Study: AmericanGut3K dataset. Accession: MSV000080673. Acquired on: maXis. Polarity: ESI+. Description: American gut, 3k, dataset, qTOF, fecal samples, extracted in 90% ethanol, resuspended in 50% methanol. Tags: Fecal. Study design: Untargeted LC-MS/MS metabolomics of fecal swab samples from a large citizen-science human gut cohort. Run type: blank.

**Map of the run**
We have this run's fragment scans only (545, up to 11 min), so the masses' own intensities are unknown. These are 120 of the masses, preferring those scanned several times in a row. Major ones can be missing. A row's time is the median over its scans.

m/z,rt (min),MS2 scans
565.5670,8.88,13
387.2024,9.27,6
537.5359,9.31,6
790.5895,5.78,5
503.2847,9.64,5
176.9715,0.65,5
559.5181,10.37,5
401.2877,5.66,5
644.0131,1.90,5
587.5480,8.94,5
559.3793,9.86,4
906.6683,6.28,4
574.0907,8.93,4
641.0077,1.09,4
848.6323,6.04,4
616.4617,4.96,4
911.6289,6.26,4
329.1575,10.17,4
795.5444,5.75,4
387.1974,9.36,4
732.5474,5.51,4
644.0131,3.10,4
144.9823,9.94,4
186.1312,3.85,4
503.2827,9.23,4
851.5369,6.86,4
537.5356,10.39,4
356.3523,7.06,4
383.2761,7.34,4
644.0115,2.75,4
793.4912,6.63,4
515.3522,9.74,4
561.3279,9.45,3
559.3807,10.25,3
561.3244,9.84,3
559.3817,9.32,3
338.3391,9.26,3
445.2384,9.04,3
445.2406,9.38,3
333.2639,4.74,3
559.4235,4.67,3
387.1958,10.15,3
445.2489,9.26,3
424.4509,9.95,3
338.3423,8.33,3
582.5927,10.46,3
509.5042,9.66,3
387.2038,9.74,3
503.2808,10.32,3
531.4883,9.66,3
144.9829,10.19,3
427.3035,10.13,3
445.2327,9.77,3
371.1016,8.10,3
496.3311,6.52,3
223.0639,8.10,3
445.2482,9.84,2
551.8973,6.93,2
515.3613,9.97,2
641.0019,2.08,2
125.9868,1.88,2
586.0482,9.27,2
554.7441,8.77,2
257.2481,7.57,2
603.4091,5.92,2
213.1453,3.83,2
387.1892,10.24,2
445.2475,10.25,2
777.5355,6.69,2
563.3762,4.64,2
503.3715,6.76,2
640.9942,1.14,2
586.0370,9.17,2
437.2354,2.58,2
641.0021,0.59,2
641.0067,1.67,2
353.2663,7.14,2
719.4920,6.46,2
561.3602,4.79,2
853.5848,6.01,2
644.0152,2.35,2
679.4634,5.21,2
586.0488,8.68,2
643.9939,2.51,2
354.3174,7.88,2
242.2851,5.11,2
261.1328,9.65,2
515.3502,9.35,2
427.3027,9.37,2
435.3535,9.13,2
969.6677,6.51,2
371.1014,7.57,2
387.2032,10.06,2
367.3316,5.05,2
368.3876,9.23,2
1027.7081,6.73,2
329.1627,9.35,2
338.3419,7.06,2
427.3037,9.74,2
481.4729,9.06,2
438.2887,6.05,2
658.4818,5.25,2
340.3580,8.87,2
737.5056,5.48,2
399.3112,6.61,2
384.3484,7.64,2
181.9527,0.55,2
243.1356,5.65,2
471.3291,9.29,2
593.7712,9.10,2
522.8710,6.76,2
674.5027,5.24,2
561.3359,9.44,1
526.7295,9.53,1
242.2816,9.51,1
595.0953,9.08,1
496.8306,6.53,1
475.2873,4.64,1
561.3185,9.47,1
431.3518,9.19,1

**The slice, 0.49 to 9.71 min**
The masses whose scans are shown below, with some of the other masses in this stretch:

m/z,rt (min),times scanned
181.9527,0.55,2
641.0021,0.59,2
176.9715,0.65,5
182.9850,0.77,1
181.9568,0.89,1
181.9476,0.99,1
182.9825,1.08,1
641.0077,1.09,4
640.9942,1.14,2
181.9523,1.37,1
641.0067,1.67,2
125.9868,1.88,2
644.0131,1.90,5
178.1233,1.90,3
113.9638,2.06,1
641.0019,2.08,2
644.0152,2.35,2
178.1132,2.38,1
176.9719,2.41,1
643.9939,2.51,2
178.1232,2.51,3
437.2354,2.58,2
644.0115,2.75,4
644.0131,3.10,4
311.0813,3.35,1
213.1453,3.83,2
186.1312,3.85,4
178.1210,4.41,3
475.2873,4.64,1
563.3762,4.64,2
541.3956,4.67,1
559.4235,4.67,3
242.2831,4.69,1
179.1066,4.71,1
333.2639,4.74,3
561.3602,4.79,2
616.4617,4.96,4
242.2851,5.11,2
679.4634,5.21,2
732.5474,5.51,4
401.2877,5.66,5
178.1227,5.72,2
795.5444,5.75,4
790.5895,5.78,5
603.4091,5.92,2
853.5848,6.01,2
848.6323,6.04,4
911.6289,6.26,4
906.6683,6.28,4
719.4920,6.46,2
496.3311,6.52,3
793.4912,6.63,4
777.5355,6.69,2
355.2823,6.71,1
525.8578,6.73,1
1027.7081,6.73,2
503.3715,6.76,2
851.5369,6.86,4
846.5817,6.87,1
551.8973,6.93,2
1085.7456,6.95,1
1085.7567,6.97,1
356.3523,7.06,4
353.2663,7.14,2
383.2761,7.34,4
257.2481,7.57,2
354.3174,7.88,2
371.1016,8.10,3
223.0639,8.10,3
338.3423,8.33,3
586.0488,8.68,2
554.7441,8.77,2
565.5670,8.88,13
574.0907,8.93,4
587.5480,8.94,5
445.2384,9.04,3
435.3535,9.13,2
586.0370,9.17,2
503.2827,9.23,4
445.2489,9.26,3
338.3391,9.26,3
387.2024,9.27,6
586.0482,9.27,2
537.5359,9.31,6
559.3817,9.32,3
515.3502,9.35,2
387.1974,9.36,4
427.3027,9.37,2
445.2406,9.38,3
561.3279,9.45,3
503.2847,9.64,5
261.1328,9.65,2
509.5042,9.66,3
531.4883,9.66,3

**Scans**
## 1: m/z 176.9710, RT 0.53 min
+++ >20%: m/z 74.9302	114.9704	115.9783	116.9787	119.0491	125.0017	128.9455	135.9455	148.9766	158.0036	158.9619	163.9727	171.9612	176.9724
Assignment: Ion formula probably CH7O6P2+. Some main peaks are unassigned, so the spectrum may be mixed.

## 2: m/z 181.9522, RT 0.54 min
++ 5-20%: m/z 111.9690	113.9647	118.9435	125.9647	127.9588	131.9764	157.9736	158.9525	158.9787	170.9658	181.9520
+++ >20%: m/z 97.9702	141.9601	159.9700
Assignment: Reads as inorganic or metal-containing ion.

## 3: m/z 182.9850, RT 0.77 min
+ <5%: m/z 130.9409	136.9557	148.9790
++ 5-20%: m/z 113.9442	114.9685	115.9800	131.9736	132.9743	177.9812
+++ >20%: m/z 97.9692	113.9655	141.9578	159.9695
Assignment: Reads as inorganic or metal-containing ion.

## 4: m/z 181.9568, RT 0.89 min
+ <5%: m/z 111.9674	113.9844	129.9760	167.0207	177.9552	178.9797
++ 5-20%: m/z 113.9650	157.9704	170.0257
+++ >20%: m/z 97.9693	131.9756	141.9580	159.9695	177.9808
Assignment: Reads as inorganic or metal-containing ion.

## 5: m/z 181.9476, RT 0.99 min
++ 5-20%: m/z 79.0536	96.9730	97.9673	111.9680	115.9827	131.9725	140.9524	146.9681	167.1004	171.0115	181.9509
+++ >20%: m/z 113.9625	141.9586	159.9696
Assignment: Reads as inorganic or metal-containing ion.

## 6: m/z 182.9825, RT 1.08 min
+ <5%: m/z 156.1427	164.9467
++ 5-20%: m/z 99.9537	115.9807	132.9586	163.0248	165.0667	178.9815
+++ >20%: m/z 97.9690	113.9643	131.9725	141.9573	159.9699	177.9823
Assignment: Reads as inorganic or metal-containing ion.

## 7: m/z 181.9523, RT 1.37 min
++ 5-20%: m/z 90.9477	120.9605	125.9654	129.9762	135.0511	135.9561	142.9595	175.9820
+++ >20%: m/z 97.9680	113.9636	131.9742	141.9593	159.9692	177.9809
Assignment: Reads as inorganic or metal-containing ion.

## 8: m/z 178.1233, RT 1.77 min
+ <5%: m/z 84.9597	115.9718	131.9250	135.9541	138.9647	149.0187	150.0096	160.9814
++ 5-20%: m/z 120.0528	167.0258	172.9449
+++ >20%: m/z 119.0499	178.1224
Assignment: Composition C11H16NO+; not identified further. This scan alone may not settle the call.

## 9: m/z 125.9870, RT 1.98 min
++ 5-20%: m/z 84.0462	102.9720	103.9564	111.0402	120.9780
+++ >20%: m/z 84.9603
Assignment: Reads as inorganic or metal-containing ion.

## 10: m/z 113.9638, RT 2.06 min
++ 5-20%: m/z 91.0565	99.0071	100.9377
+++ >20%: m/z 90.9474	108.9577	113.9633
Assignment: Probably not a sample metabolite as such: iron adduct ion, FeC2H4NO+. This scan alone may not settle the call.

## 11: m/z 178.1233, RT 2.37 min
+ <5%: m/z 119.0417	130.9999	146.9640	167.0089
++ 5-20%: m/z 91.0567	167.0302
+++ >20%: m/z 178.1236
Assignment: Composition C11H16NO+; not identified further. This scan alone may not settle the call.

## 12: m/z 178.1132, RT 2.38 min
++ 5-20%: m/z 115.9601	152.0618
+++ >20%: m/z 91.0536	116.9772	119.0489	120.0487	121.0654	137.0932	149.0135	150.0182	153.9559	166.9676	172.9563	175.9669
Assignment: Not annotated.

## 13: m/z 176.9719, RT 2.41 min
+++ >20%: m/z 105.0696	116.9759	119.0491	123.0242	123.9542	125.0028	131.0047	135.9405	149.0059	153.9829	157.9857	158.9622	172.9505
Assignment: Neutral losses: H2O to 158.9622.

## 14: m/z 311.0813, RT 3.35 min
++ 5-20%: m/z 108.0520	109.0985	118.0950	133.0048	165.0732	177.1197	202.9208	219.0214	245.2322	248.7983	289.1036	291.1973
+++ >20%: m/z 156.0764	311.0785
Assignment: Ion formula probably C12H15N4O4S+. This scan alone may not settle the call.

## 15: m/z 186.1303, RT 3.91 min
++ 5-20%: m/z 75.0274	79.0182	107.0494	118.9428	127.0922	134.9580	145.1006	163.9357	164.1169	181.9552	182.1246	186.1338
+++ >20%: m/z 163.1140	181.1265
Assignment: Unknown.

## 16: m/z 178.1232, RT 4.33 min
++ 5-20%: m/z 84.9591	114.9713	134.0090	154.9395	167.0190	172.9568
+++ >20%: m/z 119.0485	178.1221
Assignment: Ion formula probably C11H16NO+.
Fragment ions: 119.0485: C8H7O+ (loss of C3H9N) | 178.1221: C11H16NO+ precursor

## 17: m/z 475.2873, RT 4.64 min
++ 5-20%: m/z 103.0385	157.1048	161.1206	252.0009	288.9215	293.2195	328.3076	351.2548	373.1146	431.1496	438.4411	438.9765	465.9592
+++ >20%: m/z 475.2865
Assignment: Ion formula probably C28H43O4S+. This scan alone may not settle the call.

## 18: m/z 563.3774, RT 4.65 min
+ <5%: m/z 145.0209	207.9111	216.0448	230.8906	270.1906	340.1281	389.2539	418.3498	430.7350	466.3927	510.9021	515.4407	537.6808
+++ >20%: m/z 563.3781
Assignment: Composition C27H56NaO10+; not identified further. This ion alone may not settle the call.

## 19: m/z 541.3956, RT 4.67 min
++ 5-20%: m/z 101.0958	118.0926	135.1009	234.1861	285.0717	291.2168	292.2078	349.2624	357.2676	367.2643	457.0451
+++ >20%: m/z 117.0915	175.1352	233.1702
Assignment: Likely PPG (9), CC(O)COC(C)COC(C)COC(C)COC(C)COC(C)COC(C)COC(C)COC(C)CO (C27H56O10, [M+H]+). This scan alone may not settle the call.
Fragment ions: 101.0958: C6H13O+ | 117.0915: C6H13O2+ | 135.1009: C6H15O3+ | 291.2168: C15H31O5+
Structure candidates for C27H56O10 [M+H]+, most likely first: PPG (9), CC(O)COC(C)COC(C)COC(C)COC(C)COC(C)COC(C)COC(C)COC(C)CO, p=78% | none of these, p=22%

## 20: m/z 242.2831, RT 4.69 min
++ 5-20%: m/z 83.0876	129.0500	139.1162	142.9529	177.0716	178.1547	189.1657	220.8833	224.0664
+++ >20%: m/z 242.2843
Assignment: Ion formula probably C16H36N+. This scan alone may not settle the call.

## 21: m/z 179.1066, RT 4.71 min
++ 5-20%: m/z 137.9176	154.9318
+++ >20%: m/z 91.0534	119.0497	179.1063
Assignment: Ion C11H15O2+, likely [M+H]+ of C11H14O2; structure open.
Fragment ions: 91.0534: C7H7+ (loss of C4H8O2) | 119.0497: C8H7O+ (loss of C3H8O) | 179.1063: C11H15O2+ precursor
Structure candidates for C11H14O2 [M+H]+, most likely first: 4-Isobutylbenzoic acid, CC(C)Cc1ccc(C(=O)O)cc1, p=13% | 4-(3-hydroxybutyl)benzaldehyde, CC(O)CCc1ccc(C=O)cc1, p=3% | none of these, p=84%

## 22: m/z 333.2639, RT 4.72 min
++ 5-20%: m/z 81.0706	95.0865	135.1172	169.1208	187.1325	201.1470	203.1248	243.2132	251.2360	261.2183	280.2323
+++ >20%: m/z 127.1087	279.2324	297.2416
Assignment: Ion C18H37O5+, likely [M+H]+ of C18H36O5; structure open. Class: Fatty Acyls.
Fragment ions: 81.0706: C6H9+ | 135.1172: C10H15+ | 187.1325: C10H19O3+ | 201.1470: C11H21O3+ | 251.2360: C17H31O+ | 279.2324: C18H31O2+ (loss of 3 H2O) | 297.2416: C18H33O3+ (loss of 2 H2O)
Structure candidates for C18H36O5 [M+H]+, most likely first: 10,11,12-trihydroxyoctadecanoic acid, CCCCCCC(O)C(O)C(O)CCCCCCCCC(=O)O, p=9% | 9,11,12-trihydroxyoctadecanoic acid, CCCCCCC(O)C(O)CC(O)CCCCCCCC(=O)O, p=4% | 9,10,12-trihydroxyoctadecanoic acid, CCCCCCC(O)CC(O)C(O)CCCCCCCC(=O)O, p=4% | Isophloionolic acid, O=C(O)CCCCCCCC(O)C(O)CCCCCCCCO, p=3% | none of these, p=80%

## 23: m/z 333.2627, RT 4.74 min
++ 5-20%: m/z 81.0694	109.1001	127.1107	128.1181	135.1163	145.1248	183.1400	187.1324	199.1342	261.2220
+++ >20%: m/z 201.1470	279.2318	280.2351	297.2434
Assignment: Ion C18H37O5+, likely [M+H]+ of C18H36O5; structure open. Class: Fatty Acyls.
Fragment ions: 81.0694: C6H9+ | 109.1001: C8H13+ | 127.1107: C8H15O+ | 135.1163: C10H15+ | 187.1324: C10H19O3+ | 201.1470: C11H21O3+ | 261.2220: C18H29O+ | 279.2318: C18H31O2+ (loss of 3 H2O) | 297.2434: C18H33O3+ (loss of 2 H2O)
Structure candidates for C18H36O5 [M+H]+, most likely first: 10,11,12-trihydroxyoctadecanoic acid, CCCCCCC(O)C(O)C(O)CCCCCCCCC(=O)O, p=9% | 9,11,12-trihydroxyoctadecanoic acid, CCCCCCC(O)C(O)CC(O)CCCCCCCC(=O)O, p=4% | 9,10,12-trihydroxyoctadecanoic acid, CCCCCCC(O)CC(O)C(O)CCCCCCCC(=O)O, p=4% | Isophloionolic acid, O=C(O)CCCCCCCC(O)C(O)CCCCCCCCO, p=3% | none of these, p=80%

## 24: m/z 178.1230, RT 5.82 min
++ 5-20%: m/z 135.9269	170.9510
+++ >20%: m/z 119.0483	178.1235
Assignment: Composition C11H16NO+; not identified further.
Fragment ions: 119.0483: C8H7O+ (loss of C3H9N) | 178.1235: C11H16NO+ precursor

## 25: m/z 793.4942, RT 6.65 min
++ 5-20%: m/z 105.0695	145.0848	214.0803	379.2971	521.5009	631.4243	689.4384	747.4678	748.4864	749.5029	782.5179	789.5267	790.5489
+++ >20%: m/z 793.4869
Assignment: Ion formula probably C38H74NaO15+. This ion alone may not settle the call.

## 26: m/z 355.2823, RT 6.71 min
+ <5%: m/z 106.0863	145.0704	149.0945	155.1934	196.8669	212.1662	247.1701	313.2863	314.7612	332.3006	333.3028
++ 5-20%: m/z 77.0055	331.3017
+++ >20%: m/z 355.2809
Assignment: Ion formula probably C21H39O4+. This scan alone may not settle the call.

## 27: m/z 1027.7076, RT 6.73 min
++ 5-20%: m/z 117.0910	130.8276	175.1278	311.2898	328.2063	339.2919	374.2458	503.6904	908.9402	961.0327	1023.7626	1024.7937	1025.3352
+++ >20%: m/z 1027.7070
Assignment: Ion formula probably C51H104NaO18+. This ion alone may not settle the call.

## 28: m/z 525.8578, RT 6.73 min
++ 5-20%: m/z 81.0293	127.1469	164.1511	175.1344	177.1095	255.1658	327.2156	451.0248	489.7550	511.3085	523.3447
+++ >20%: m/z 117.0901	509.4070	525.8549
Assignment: By mass alone: 127.1469 C9H19+.

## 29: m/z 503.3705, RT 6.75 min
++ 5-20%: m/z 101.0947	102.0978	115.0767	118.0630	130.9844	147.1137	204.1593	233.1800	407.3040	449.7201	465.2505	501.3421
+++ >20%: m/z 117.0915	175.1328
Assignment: Ion formula probably C31H51O5+. This scan alone may not settle the call.
Fragment ions: 117.0915: C6H13O2+ | 175.1328: C9H19O3+

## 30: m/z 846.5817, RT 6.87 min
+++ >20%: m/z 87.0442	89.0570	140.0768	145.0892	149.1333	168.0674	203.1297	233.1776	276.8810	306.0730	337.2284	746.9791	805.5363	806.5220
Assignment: Ion formula probably C42H85O16+. What was isolated is the M+1 isotope of that ion.

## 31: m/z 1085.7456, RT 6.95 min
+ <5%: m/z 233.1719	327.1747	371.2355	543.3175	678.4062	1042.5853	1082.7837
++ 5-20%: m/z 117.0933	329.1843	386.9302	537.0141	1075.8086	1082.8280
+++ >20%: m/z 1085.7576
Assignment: Ion formula probably C54H110NaO19+. This ion alone may not settle the call.

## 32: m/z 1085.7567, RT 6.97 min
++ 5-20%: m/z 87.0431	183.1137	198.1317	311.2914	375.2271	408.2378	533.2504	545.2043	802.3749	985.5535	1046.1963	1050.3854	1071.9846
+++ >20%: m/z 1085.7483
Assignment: Ion formula probably C54H110NaO19+. This ion alone may not settle the call.

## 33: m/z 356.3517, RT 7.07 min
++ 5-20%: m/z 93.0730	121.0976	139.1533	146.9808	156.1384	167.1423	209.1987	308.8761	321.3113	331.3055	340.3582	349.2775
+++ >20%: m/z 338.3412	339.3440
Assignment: Ion C22H46NO2+, likely [M+H]+ of C22H45NO2; structure open.
Fragment ions: 156.1384: C9H18NO+ | 167.1423: C11H19O+ | 338.3412: C22H44NO+ (loss of H2O)

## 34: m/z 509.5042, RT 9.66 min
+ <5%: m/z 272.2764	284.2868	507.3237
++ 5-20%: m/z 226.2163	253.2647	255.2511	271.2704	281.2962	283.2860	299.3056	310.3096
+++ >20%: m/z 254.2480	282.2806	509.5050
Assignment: Ion C32H65N2O2+, likely [M+H]+ of C32H64N2O2; structure open. Class: Fatty Acyls.
Fragment ions: 226.2163: C14H28NO+ | 253.2647: C16H33N2+ | 254.2480: C16H32NO+ | 281.2962: C18H37N2+ | 299.3056: C18H39N2O+ | 310.3096: C20H40NO+ | 509.5050: C32H65N2O2+ precursor
Structure candidates for C32H64N2O2 [M+H]+, most likely first: N-[2-(tetradecanoylamino)ethyl]hexadecanamide, CCCCCCCCCCCCCCCC(=O)NCCNC(=O)CCCCCCCCCCCCC, p=50% | none of these, p=50%

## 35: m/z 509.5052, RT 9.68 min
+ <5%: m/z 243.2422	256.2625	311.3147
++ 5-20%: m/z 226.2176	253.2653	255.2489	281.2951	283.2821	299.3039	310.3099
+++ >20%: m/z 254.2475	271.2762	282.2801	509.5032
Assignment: Ion C32H65N2O2+, likely [M+H]+ of C32H64N2O2; structure open. Class: Fatty Acyls.
Fragment ions: 243.2422: C14H31N2O+ | 254.2475: C16H32NO+ | 256.2625: C16H34NO+ | 281.2951: C18H37N2+ | 282.2801: C18H36NO+ | 299.3039: C18H39N2O+ | 310.3099: C20H40NO+ | 509.5032: C32H65N2O2+ precursor
Structure candidates for C32H64N2O2 [M+H]+, most likely first: N-[2-(tetradecanoylamino)ethyl]hexadecanamide, CCCCCCCCCCCCCCCC(=O)NCCNC(=O)CCCCCCCCCCCCC, p=50% | none of these, p=50%

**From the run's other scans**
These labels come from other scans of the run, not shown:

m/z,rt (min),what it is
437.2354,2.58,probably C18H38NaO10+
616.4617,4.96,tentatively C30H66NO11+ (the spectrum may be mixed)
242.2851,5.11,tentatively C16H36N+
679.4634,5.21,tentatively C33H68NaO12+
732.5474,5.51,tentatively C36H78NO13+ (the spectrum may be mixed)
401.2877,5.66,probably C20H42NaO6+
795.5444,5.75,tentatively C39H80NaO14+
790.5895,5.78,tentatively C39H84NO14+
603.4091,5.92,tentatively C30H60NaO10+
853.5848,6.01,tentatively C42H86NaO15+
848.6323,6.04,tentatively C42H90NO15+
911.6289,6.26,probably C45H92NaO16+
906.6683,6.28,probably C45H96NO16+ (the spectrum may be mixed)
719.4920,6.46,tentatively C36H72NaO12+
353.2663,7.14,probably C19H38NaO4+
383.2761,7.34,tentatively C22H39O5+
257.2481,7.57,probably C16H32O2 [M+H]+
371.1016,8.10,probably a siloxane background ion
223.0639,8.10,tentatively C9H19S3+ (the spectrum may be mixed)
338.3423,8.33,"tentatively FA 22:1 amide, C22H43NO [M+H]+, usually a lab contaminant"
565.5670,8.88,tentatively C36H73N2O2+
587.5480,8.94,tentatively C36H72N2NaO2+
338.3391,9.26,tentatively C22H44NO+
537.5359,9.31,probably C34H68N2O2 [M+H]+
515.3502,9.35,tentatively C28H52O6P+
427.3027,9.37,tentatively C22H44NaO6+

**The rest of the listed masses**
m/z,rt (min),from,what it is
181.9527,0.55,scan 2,probably an inorganic or metal-containing ion
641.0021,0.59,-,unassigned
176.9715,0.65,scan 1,tentatively CH7O6P2+ (the spectrum may be mixed)
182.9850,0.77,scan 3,probably an inorganic or metal-containing ion
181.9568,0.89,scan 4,probably an inorganic or metal-containing ion
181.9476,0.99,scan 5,probably an inorganic or metal-containing ion
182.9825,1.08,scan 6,probably an inorganic or metal-containing ion
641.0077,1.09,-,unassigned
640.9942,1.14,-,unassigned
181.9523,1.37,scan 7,probably an inorganic or metal-containing ion
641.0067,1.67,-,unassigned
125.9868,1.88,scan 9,probably an inorganic or metal-containing ion
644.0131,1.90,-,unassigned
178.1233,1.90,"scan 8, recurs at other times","probably C11H16NO+ (perhaps background, or a peak's tail)"
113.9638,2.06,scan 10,probably an iron adduct ion
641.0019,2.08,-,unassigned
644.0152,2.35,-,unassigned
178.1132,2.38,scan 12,unassigned
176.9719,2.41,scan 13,unassigned
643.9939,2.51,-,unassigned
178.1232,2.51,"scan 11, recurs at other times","probably C11H16NO+ (perhaps background, or a peak's tail)"
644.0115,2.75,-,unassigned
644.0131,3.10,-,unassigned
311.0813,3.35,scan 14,tentatively C12H15N4O4S+
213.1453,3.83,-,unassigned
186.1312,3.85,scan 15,unassigned
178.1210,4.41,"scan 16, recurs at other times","tentatively C11H16NO+ (perhaps background, or a peak's tail)"
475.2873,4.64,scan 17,tentatively C28H43O4S+
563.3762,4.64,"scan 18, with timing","probably [M+Na]+ of the molecule that gives 541.3956 (likely PPG (9)), usually a lab contaminant"
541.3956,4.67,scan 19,"likely PPG (9), C27H56O10 [M+H]+, usually a lab contaminant"
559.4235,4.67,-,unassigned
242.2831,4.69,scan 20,tentatively C16H36N+
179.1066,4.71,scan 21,probably C11H14O2 [M+H]+
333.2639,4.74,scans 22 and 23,probably C18H36O5 [M+H]+
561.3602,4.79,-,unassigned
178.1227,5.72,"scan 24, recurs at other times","C11H16NO+ (perhaps background, or a peak's tail)"
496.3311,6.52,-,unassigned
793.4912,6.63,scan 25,tentatively C38H74NaO15+
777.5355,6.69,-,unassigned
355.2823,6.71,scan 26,tentatively C21H39O4+
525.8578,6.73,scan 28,unassigned
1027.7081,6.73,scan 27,tentatively C51H104NaO18+
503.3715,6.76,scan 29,tentatively C31H51O5+
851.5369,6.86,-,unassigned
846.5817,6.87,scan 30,perhaps an isotope peak of C42H85O16+
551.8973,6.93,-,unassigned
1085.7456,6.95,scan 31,tentatively C54H110NaO19+
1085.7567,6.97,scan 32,tentatively C54H110NaO19+
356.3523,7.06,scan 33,probably C22H45NO2 [M+H]+
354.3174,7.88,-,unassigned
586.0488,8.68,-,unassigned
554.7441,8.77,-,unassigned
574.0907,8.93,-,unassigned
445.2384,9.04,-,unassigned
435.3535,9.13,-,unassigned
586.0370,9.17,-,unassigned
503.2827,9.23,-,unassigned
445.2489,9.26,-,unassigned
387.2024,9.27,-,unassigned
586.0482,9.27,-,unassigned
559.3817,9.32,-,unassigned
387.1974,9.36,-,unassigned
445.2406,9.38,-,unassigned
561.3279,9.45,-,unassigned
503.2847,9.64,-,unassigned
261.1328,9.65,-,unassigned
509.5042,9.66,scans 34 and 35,probably C32H64N2O2 [M+H]+
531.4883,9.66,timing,probably [M+Na]+ of the molecule that gives 509.5042 (C32H64N2O2)

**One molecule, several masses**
- At 4.67 min, 2 masses probably come from one molecule, likely PPG (9) (C27H56O10), usually a lab contaminant: 541.3956 [M+H]+ and 563.3762 [M+Na]+.
- At 9.66 min, 2 masses probably come from one molecule, C32H64N2O2: 509.5042 [M+H]+ and 531.4883 [M+Na]+.